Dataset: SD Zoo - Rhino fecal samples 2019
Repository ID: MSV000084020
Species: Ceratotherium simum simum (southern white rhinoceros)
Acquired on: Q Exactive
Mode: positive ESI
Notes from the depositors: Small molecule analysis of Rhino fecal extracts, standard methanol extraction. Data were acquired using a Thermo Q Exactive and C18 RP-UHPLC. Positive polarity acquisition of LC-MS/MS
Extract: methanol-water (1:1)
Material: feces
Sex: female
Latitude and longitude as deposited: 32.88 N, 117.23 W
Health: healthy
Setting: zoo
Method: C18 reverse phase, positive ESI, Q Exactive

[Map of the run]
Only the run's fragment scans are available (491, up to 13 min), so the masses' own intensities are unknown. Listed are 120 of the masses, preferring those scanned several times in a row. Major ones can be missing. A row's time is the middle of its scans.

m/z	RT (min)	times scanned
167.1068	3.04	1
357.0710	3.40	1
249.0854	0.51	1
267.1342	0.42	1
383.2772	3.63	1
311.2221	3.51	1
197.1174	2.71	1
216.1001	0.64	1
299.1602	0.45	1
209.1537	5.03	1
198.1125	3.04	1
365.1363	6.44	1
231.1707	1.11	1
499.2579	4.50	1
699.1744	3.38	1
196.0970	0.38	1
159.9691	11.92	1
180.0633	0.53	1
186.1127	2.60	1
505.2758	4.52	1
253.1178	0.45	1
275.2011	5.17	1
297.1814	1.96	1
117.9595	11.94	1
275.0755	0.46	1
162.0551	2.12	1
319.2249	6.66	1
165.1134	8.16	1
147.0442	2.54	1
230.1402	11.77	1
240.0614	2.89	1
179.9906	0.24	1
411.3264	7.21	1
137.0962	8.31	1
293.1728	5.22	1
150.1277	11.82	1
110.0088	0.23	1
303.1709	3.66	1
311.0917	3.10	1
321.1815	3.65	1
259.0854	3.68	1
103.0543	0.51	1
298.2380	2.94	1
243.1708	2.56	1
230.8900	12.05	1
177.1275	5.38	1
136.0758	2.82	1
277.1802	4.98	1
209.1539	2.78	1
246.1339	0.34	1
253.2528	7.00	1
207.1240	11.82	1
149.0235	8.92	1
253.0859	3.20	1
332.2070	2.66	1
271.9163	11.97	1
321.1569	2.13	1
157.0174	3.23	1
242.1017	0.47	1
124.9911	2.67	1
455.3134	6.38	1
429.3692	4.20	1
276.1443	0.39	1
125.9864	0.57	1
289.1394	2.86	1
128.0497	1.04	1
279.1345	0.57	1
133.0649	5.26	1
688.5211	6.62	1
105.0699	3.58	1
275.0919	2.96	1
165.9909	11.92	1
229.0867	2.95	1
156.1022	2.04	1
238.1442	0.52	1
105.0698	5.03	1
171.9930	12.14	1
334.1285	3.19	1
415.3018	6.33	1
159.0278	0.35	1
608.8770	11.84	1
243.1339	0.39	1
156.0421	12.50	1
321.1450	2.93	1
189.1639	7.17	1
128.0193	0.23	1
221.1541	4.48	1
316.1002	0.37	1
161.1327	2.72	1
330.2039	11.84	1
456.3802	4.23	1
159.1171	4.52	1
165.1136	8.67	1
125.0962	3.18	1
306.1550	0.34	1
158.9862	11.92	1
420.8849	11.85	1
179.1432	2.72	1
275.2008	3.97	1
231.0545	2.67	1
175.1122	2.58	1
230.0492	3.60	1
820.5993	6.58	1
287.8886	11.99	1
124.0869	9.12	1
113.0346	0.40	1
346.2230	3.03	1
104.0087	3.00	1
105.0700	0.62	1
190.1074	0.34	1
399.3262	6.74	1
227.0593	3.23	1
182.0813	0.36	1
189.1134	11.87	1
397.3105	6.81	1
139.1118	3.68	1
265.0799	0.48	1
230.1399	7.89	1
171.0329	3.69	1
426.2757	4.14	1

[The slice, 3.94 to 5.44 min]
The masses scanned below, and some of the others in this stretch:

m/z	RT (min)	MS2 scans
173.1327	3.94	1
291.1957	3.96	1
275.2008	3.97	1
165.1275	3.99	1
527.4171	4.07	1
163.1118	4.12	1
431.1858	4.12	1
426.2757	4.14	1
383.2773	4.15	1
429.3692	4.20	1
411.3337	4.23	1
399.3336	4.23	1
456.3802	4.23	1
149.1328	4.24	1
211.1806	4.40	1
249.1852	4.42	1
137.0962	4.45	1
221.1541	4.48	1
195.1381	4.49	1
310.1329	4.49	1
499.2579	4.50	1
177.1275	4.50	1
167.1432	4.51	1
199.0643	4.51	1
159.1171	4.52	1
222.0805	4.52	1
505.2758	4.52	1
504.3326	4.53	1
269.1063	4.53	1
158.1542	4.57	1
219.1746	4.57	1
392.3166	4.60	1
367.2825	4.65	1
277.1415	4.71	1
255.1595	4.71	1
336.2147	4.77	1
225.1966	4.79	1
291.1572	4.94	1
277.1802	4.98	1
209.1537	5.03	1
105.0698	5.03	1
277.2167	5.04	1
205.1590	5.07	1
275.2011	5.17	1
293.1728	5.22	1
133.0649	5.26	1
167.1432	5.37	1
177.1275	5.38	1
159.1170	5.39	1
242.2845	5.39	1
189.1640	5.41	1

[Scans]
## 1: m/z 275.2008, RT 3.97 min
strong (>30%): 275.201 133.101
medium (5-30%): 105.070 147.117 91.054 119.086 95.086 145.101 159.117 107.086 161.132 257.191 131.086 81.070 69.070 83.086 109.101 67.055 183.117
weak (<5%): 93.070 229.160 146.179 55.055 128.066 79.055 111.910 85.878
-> The ion is C18H27O2+. (p = 1.00). Class: Fatty Acyls.
Peaks: 55.055 C4H7+; 67.055 C5H7+; 69.070 C5H9+; 79.055 C6H7+; 81.070 C6H9+; 83.086 C6H11+; 91.054 C7H7+; 93.070 C7H9+; 95.086 C7H11+; 105.070 C8H9+; 107.086 C8H11+; 109.101 C8H13+; 119.086 C9H11+; 131.086 C10H11+; 133.101 C10H13+; 145.101 C11H13+; 147.117 C11H15+; 159.117 C12H15+; 161.132 C12H17+; 257.191 C18H25O+ (H2O lost); 275.201 C18H27O2+ precursor

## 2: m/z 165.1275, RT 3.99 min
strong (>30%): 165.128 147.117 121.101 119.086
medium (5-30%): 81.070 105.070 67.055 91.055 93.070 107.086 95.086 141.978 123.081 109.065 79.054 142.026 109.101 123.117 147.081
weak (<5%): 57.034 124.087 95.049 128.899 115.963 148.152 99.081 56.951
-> The ion is C11H17O+. (p = 1.00). Class: Organooxygen compounds.
Peaks: 57.034 C3H5O+; 67.055 C5H7+ (C6H10O lost); 79.054 C6H7+ (C5H10O lost); 81.070 C6H9+ (C5H8O lost); 91.055 C7H7+ (C4H10O lost); 93.070 C7H9+ (C4H8O lost); 95.049 C6H7O+ (C5H10 lost); 95.086 C7H11+ (C4H6O lost); 99.081 C6H11O+ (C5H6 lost); 105.070 C8H9+ (C3H8O lost); 107.086 C8H11+ (C3H6O lost); 109.065 C7H9O+ (C4H8 lost); 109.101 C8H13+ (C3H4O lost); 119.086 C9H11+ (C2H6O lost); 121.101 C9H13+ (C2H4O lost); 123.081 C8H11O+ (C3H6 lost); 123.117 C9H15+ (C2H2O lost); 147.117 C11H15+ (H2O lost); 165.128 C11H17O+ precursor

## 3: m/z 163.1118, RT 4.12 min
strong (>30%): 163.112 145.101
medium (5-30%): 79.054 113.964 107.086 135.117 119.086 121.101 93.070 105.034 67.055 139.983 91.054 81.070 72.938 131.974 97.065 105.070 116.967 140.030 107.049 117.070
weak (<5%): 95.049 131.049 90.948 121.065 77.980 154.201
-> The ion is C11H15O+. (p = 1.00).
Peaks: 67.055 C5H7+ (C6H8O lost); 79.054 C6H7+ (C5H8O lost); 81.070 C6H9+ (C5H6O lost); 91.054 C7H7+ (C4H8O lost); 93.070 C7H9+ (C4H6O lost); 95.049 C6H7O+ (C5H8 lost); 97.065 C6H9O+ (C5H6 lost); 105.034 C7H5O+ (C4H10 lost); 105.070 C8H9+ (C3H6O lost); 107.049 C7H7O+ (C4H8 lost); 107.086 C8H11+ (C3H4O lost); 117.070 C9H9+ (C2H6O lost); 119.086 C9H11+ (C2H4O lost); 121.065 C8H9O+ (C3H6 lost); 121.101 C9H13+ (C2H2O lost); 135.117 C10H15+ (CO lost); 145.101 C11H13+ (H2O lost); 163.112 C11H15O+ precursor

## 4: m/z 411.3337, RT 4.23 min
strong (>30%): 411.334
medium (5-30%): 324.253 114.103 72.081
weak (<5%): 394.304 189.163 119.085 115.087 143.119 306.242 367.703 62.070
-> The ion is C22H43N4O3+. (p = 0.98).
Peaks: 72.081 C4H10N+; 114.103 C5H12N3+; 115.087 C5H11N2O+; 119.085 C9H11+; 143.119 C7H15N2O+; 306.242 C19H32NO2+; 324.253 C17H32N4O2+•; 411.334 C22H43N4O3+ precursor

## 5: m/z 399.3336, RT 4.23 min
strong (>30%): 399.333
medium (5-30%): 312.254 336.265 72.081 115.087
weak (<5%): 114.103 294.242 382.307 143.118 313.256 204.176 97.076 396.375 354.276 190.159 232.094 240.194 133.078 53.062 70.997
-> Ion C21H43N4O3+, likely [M+H]+ of C21H42N4O3; structure open. (p = 0.87).
Peaks: 72.081 C4H10N+; 97.076 C5H9N2+; 114.103 C5H12N3+; 115.087 C5H11N2O+; 143.118 C7H15N2O+; 190.159 C13H20N+; 204.176 C14H22N+; 294.242 C16H30N4O+•; 312.254 C18H34NO3+ (C3H9N3 lost); 336.265 C19H34N3O2+; 354.276 C19H36N3O3+ (C2H7N lost); 382.307 C21H40N3O3+ (NH3 lost); 399.333 C21H43N4O3+ precursor

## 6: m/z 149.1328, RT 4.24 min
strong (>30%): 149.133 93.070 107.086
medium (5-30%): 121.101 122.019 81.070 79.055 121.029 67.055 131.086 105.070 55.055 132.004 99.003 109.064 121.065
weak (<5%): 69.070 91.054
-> The ion is C11H17+. May be an in-source fragment. (p = 1.00).
Peaks: 55.055 C4H7+ (C7H10 lost); 67.055 C5H7+ (C6H10 lost); 69.070 C5H9+ (C6H8 lost); 79.055 C6H7+ (C5H10 lost); 81.070 C6H9+ (C5H8 lost); 91.054 C7H7+ (C4H10 lost); 93.070 C7H9+ (C4H8 lost); 105.070 C8H9+ (C3H8 lost); 107.086 C8H11+ (C3H6 lost); 121.101 C9H13+ (C2H4 lost); 149.133 C11H17+ precursor

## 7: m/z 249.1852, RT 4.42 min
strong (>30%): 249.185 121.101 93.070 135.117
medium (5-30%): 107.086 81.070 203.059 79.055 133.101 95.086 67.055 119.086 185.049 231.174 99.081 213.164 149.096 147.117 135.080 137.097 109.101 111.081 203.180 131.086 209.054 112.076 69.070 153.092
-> The ion is C16H25O2+. (p = 1.00).
Peaks: 67.055 C5H7+; 69.070 C5H9+; 79.055 C6H7+; 81.070 C6H9+; 93.070 C7H9+; 95.086 C7H11+; 99.081 C6H11O+; 107.086 C8H11+; 109.101 C8H13+; 111.081 C7H11O+; 119.086 C9H11+; 121.101 C9H13+; 131.086 C10H11+; 133.101 C10H13+; 135.080 C9H11O+; 135.117 C10H15+; 137.097 C9H13O+; 147.117 C11H15+; 149.096 C10H13O+; 153.092 C9H13O2+ (C7H12 lost); 203.180 C15H23+ (CH2O2 lost); 213.164 C16H21+ (2 H2O lost); 231.174 C16H23O+ (H2O lost); 249.185 C16H25O2+ precursor

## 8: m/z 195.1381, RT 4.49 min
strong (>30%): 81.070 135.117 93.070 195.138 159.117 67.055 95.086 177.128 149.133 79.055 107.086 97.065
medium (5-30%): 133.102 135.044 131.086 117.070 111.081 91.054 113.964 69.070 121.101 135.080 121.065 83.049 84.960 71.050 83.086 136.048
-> The ion is C12H19O2+. (p = 1.00).
Peaks: 67.055 C5H7+; 69.070 C5H9+; 71.050 C4H7O+; 79.055 C6H7+; 81.070 C6H9+; 83.049 C5H7O+; 83.086 C6H11+; 91.054 C7H7+; 93.070 C7H9+; 95.086 C7H11+; 97.065 C6H9O+ (C6H10O lost); 107.086 C8H11+ (C4H8O2 lost); 111.081 C7H11O+ (C5H8O lost); 117.070 C9H9+; 121.065 C8H9O+ (C4H10O lost); 121.101 C9H13+ (C3H6O2 lost); 131.086 C10H11+; 133.102 C10H13+ (C2H6O2 lost); 135.080 C9H11O+ (C3H8O lost); 135.117 C10H15+ (C2H4O2 lost); 149.133 C11H17+ (CH2O2 lost); 159.117 C12H15+ (2 H2O lost); 177.128 C12H17O+ (H2O lost); 195.138 C12H19O2+ precursor

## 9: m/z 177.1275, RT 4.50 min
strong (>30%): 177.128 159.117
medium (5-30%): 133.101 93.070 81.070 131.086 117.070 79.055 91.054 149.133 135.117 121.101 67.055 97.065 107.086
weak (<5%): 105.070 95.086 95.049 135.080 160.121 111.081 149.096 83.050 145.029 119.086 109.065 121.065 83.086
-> The ion is C12H17O+. (p = 1.00).
Peaks: 67.055 C5H7+; 79.055 C6H7+ (C6H10O lost); 81.070 C6H9+ (C6H8O lost); 83.050 C5H7O+ (C7H10 lost); 83.086 C6H11+ (C6H6O lost); 91.054 C7H7+ (C5H10O lost); 93.070 C7H9+ (C5H8O lost); 95.049 C6H7O+ (C6H10 lost); 95.086 C7H11+ (C5H6O lost); 97.065 C6H9O+ (C6H8 lost); 105.070 C8H9+ (C4H8O lost); 107.086 C8H11+ (C4H6O lost); 109.065 C7H9O+ (C5H8 lost); 111.081 C7H11O+ (C5H6 lost); 117.070 C9H9+ (C3H8O lost); 119.086 C9H11+ (C3H6O lost); 121.065 C8H9O+ (C4H8 lost); 121.101 C9H13+ (C3H4O lost); 131.086 C10H11+ (C2H6O lost); 133.101 C10H13+ (C2H4O lost); 135.080 C9H11O+ (C3H6 lost); 135.117 C10H15+ (C2H2O lost); 149.096 C10H13O+ (C2H4 lost); 149.133 C11H17+ (CO lost); 159.117 C12H15+ (H2O lost); 177.128 C12H17O+ precursor

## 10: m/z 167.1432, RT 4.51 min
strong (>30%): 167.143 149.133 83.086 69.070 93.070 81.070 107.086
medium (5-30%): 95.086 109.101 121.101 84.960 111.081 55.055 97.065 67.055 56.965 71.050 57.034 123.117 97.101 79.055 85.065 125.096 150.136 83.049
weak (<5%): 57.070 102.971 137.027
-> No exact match. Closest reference: 12-Hydroxy lauric acid, O=C(O)CCCCCCCCCCCO ([M+H-2H2O]+ 181.1587), shifted by -14.0157 (-CH2). (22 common, 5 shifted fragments) Ion formula C11H19O+.
Peaks: 55.055 C4H7+; 57.034 C3H5O+; 57.070 C4H9+; 67.055 C5H7+; 69.070 C5H9+ (C6H10O lost); 71.050 C4H7O+ (C7H12 lost); 79.055 C6H7+ (C5H12O lost); 81.070 C6H9+ (C5H10O lost); 83.049 C5H7O+ (C6H12 lost); 83.086 C6H11+ (C5H8O lost); 85.065 C5H9O+ (C6H10 lost); 93.070 C7H9+ (C4H10O lost); 95.086 C7H11+ (C4H8O lost); 97.065 C6H9O+ (C5H10 lost); 97.101 C7H13+ (C4H6O lost); 107.086 C8H11+ (C3H8O lost); 109.101 C8H13+ (C3H6O lost); 111.081 C7H11O+ (C4H8 lost); 121.101 C9H13+ (C2H6O lost); 123.117 C9H15+ (C2H4O lost); 125.096 C8H13O+ (C3H6 lost); 149.133 C11H17+ (H2O lost); 167.143 C11H19O+ precursor

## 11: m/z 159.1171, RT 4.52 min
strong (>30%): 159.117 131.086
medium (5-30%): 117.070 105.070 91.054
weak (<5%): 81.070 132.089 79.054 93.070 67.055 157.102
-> The ion is C12H15+. (p = 1.00).
Peaks: 67.055 C5H7+ (C7H8 lost); 79.054 C6H7+ (C6H8 lost); 81.070 C6H9+ (C6H6 lost); 91.054 C7H7+ (C5H8 lost); 93.070 C7H9+ (C5H6 lost); 105.070 C8H9+ (C4H6 lost); 117.070 C9H9+ (C3H6 lost); 131.086 C10H11+ (C2H4 lost); 159.117 C12H15+ precursor

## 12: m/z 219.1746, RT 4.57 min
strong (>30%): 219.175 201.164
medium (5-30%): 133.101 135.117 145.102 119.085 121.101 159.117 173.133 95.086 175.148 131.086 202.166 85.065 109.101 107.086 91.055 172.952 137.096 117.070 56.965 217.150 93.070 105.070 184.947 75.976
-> The ion is C15H23O+. (p = 1.00).
Peaks: 85.065 C5H9O+; 91.055 C7H7+; 93.070 C7H9+; 95.086 C7H11+; 105.070 C8H9+; 107.086 C8H11+; 109.101 C8H13+; 117.070 C9H9+; 119.085 C9H11+; 121.101 C9H13+ (C6H10O lost); 131.086 C10H11+ (C5H12O lost); 133.101 C10H13+ (C5H10O lost); 135.117 C10H15+ (C5H8O lost); 137.096 C9H13O+ (C6H10 lost); 145.102 C11H13+ (C4H10O lost); 159.117 C12H15+ (C3H8O lost); 173.133 C13H17+ (C2H6O lost); 175.148 C13H19+ (C2H4O lost); 201.164 C15H21+ (H2O lost); 219.175 C15H23O+ precursor

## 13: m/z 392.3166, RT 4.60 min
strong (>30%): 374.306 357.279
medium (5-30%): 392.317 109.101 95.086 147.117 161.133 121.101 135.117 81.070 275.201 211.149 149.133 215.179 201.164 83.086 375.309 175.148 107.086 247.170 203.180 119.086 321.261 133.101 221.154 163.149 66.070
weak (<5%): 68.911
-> The ion is C24H42NO3+. (p = 1.00).
Peaks: 81.070 C6H9+; 83.086 C6H11+; 95.086 C7H11+; 107.086 C8H11+; 109.101 C8H13+; 119.086 C9H11+; 121.101 C9H13+; 133.101 C10H13+; 135.117 C10H15+; 147.117 C11H15+; 149.133 C11H17+; 161.133 C12H17+; 163.149 C12H19+; 175.148 C13H19+; 201.164 C15H21+; 203.180 C15H23+; 211.149 C16H19+; 215.179 C16H23+; 221.154 C14H21O2+; 247.170 C16H23O2+; 275.201 C18H27O2+; 357.279 C24H37O2+ (H2O + NH3 lost); 374.306 C24H40NO2+ (H2O lost); 392.317 C24H42NO3+ precursor

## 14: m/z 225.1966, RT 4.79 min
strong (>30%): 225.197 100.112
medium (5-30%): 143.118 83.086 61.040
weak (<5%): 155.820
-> [M+H]+ of C13H24N2O: Dicyclohexylurea, O=C(NC1CCCCC1)NC1CCCCC1. (p = 0.97).
Chance of each structure for C13H24N2O [M+H]+: Dicyclohexylurea, O=C(NC1CCCCC1)NC1CCCCC1 (0.97); not listed (0.03)
Peaks: 83.086 C6H11+ (*C1CCCCC1); 100.112 C6H14N+ (*NC1CCCCC1); 143.118 C7H15N2O+ (*NC(=O)NC1CCCCC1); 225.197 C13H25N2O+ precursor

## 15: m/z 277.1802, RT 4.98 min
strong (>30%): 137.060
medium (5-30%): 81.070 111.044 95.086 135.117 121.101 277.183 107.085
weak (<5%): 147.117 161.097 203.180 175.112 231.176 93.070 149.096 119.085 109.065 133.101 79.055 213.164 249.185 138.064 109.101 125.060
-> The ion is C17H25O3+. (p = 1.00).
Peaks: 81.070 C6H9+; 93.070 C7H9+; 95.086 C7H11+; 107.085 C8H11+; 111.044 C6H7O2+; 121.101 C9H13+; 135.117 C10H15+; 137.060 C8H9O2+; 147.117 C11H15+; 149.096 C10H13O+; 161.097 C11H13O+; 175.112 C12H15O+; 203.180 C15H23+ (C2H2O3 lost); 231.176 C16H23O+ (CH2O2 lost); 277.183 C17H25O3+ precursor

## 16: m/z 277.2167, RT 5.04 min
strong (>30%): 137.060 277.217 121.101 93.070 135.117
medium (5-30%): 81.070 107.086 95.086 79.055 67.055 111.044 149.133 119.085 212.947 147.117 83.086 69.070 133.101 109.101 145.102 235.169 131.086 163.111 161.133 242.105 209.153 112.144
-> The ion is C18H29O2+. (p = 1.00).
Peaks: 67.055 C5H7+; 69.070 C5H9+; 79.055 C6H7+; 81.070 C6H9+; 83.086 C6H11+; 93.070 C7H9+; 95.086 C7H11+; 107.086 C8H11+; 109.101 C8H13+; 111.044 C6H7O2+; 119.085 C9H11+; 121.101 C9H13+; 131.086 C10H11+; 133.101 C10H13+; 135.117 C10H15+; 137.060 C8H9O2+; 145.102 C11H13+; 147.117 C11H15+; 149.133 C11H17+; 161.133 C12H17+; 235.169 C15H23O2+ (C3H6 lost); 277.217 C18H29O2+ precursor

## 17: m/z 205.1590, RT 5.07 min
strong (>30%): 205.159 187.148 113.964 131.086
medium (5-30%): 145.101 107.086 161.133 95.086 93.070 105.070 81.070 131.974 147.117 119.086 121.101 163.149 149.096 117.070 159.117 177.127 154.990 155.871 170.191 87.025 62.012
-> The ion is C14H21O+. (p = 1.00).
Peaks: 81.070 C6H9+; 93.070 C7H9+; 95.086 C7H11+; 105.070 C8H9+; 107.086 C8H11+ (C6H10O lost); 117.070 C9H9+ (C5H12O lost); 119.086 C9H11+ (C5H10O lost); 121.101 C9H13+ (C5H8O lost); 131.086 C10H11+ (C4H10O lost); 145.101 C11H13+ (C3H8O lost); 147.117 C11H15+ (C3H6O lost); 149.096 C10H13O+ (C4H8 lost); 159.117 C12H15+ (C2H6O lost); 161.133 C12H17+ (C2H4O lost); 163.149 C12H19+ (C2H2O lost); 177.127 C12H17O+ (C2H4 lost); 187.148 C14H19+ (H2O lost); 205.159 C14H21O+ precursor

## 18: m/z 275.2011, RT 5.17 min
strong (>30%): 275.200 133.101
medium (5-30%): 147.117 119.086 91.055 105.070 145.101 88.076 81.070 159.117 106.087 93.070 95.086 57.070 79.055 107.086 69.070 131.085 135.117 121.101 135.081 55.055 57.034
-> The ion is C18H27O2+. (p = 1.00).
Peaks: 55.055 C4H7+; 57.034 C3H5O+; 57.070 C4H9+; 69.070 C5H9+; 79.055 C6H7+; 81.070 C6H9+; 91.055 C7H7+; 93.070 C7H9+; 95.086 C7H11+; 105.070 C8H9+; 107.086 C8H11+; 119.086 C9H11+; 121.101 C9H13+; 131.085 C10H11+; 133.101 C10H13+; 135.081 C9H11O+; 135.117 C10H15+; 145.101 C11H13+; 147.117 C11H15+; 159.117 C12H15+; 275.200 C18H27O2+ precursor

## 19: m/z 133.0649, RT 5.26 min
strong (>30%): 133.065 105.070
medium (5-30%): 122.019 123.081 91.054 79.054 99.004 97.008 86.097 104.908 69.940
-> The ion is C9H9O+. (p = 1.00).
Peaks: 79.054 C6H7+ (C3H2O lost); 91.054 C7H7+ (C2H2O lost); 105.070 C8H9+ (CO lost); 133.065 C9H9O+ precursor

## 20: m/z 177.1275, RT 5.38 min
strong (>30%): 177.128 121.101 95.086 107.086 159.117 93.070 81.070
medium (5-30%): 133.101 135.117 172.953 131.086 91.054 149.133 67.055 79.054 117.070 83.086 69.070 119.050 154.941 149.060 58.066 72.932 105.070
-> The ion is C12H17O+. (p = 1.00).
Peaks: 67.055 C5H7+; 69.070 C5H9+; 79.054 C6H7+ (C6H10O lost); 81.070 C6H9+ (C6H8O lost); 83.086 C6H11+ (C6H6O lost); 91.054 C7H7+ (C5H10O lost); 93.070 C7H9+ (C5H8O lost); 95.086 C7H11+ (C5H6O lost); 105.070 C8H9+ (C4H8O lost); 107.086 C8H11+ (C4H6O lost); 117.070 C9H9+ (C3H8O lost); 119.050 C8H7O+ (C4H10 lost); 121.101 C9H13+ (C3H4O lost); 131.086 C10H11+ (C2H6O lost); 133.101 C10H13+ (C2H4O lost); 135.117 C10H15+ (C2H2O lost); 149.133 C11H17+ (CO lost); 159.117 C12H15+ (H2O lost); 177.128 C12H17O+ precursor

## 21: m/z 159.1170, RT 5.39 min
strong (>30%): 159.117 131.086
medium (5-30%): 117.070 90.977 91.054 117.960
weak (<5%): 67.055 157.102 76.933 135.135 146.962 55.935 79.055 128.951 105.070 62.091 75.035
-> The ion is C12H15+. (p = 1.00).
Peaks: 67.055 C5H7+ (C7H8 lost); 79.055 C6H7+ (C6H8 lost); 91.054 C7H7+ (C5H8 lost); 105.070 C8H9+ (C4H6 lost); 117.070 C9H9+ (C3H6 lost); 131.086 C10H11+ (C2H4 lost); 159.117 C12H15+ precursor

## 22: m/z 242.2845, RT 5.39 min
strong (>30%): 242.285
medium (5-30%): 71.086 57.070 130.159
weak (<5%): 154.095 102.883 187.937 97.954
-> The ion is C16H36N+. (p = 1.00).
Peaks: 57.070 C4H9+; 71.086 C5H11+; 130.159 C8H20N+; 242.285 C16H36N+ precursor

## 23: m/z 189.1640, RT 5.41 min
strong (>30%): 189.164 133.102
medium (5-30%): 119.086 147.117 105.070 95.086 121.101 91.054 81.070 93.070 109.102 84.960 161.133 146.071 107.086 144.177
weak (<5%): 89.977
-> The ion is C14H21+. (p = 1.00).
Peaks: 81.070 C6H9+; 91.054 C7H7+ (C7H14 lost); 93.070 C7H9+ (C7H12 lost); 95.086 C7H11+ (C7H10 lost); 105.070 C8H9+ (C6H12 lost); 107.086 C8H11+ (C6H10 lost); 109.102 C8H13+ (C6H8 lost); 119.086 C9H11+ (C5H10 lost); 121.101 C9H13+ (C5H8 lost); 133.102 C10H13+ (C4H8 lost); 147.117 C11H15+ (C3H6 lost); 161.133 C12H17+ (C2H4 lost); 189.164 C14H21+ precursor

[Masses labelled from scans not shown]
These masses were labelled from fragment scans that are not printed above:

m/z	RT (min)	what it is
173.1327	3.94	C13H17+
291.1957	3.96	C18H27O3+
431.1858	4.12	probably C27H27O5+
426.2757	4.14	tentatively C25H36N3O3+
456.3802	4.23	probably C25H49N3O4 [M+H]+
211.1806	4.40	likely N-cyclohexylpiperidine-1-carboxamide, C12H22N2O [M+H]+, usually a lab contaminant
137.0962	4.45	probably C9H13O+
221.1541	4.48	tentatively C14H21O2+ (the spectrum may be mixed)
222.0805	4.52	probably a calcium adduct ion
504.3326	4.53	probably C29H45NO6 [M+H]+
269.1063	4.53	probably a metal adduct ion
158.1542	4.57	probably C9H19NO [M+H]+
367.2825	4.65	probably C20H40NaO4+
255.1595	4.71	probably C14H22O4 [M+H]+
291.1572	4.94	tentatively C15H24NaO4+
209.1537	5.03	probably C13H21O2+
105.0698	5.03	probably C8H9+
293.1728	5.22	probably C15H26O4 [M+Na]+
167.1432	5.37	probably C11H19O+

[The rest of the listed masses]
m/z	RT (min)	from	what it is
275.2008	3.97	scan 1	C18H27O2+
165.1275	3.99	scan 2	C11H17O+
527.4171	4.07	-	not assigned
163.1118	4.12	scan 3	C11H15O+
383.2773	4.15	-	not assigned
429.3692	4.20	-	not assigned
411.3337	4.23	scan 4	C22H43N4O3+
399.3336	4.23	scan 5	probably C21H42N4O3 [M+H]+
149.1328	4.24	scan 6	C11H17+
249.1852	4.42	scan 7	C16H25O2+
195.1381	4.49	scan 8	C12H19O2+
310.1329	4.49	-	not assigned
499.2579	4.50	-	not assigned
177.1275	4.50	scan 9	C12H17O+
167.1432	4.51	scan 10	C11H19O+
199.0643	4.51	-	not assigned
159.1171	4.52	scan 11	C12H15+
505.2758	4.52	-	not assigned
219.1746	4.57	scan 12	C15H23O+
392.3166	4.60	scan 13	C24H42NO3+
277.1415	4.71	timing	probably [M+Na]+ of the molecule that gives 255.1595 (C14H22O4)
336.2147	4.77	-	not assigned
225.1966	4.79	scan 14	Dicyclohexylurea, C13H24N2O [M+H]+, usually a lab contaminant
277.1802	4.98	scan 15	C17H25O3+
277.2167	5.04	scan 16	C18H29O2+
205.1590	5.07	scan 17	C14H21O+
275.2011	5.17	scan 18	C18H27O2+
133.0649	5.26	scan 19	C9H9O+
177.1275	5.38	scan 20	C12H17O+
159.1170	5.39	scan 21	C12H15+
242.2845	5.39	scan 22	C16H36N+
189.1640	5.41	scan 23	C14H21+

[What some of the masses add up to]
- At 4.71 min, 2 masses probably come from one molecule, C14H22O4: 255.1595 [M+H]+ and 277.1415 [M+Na]+.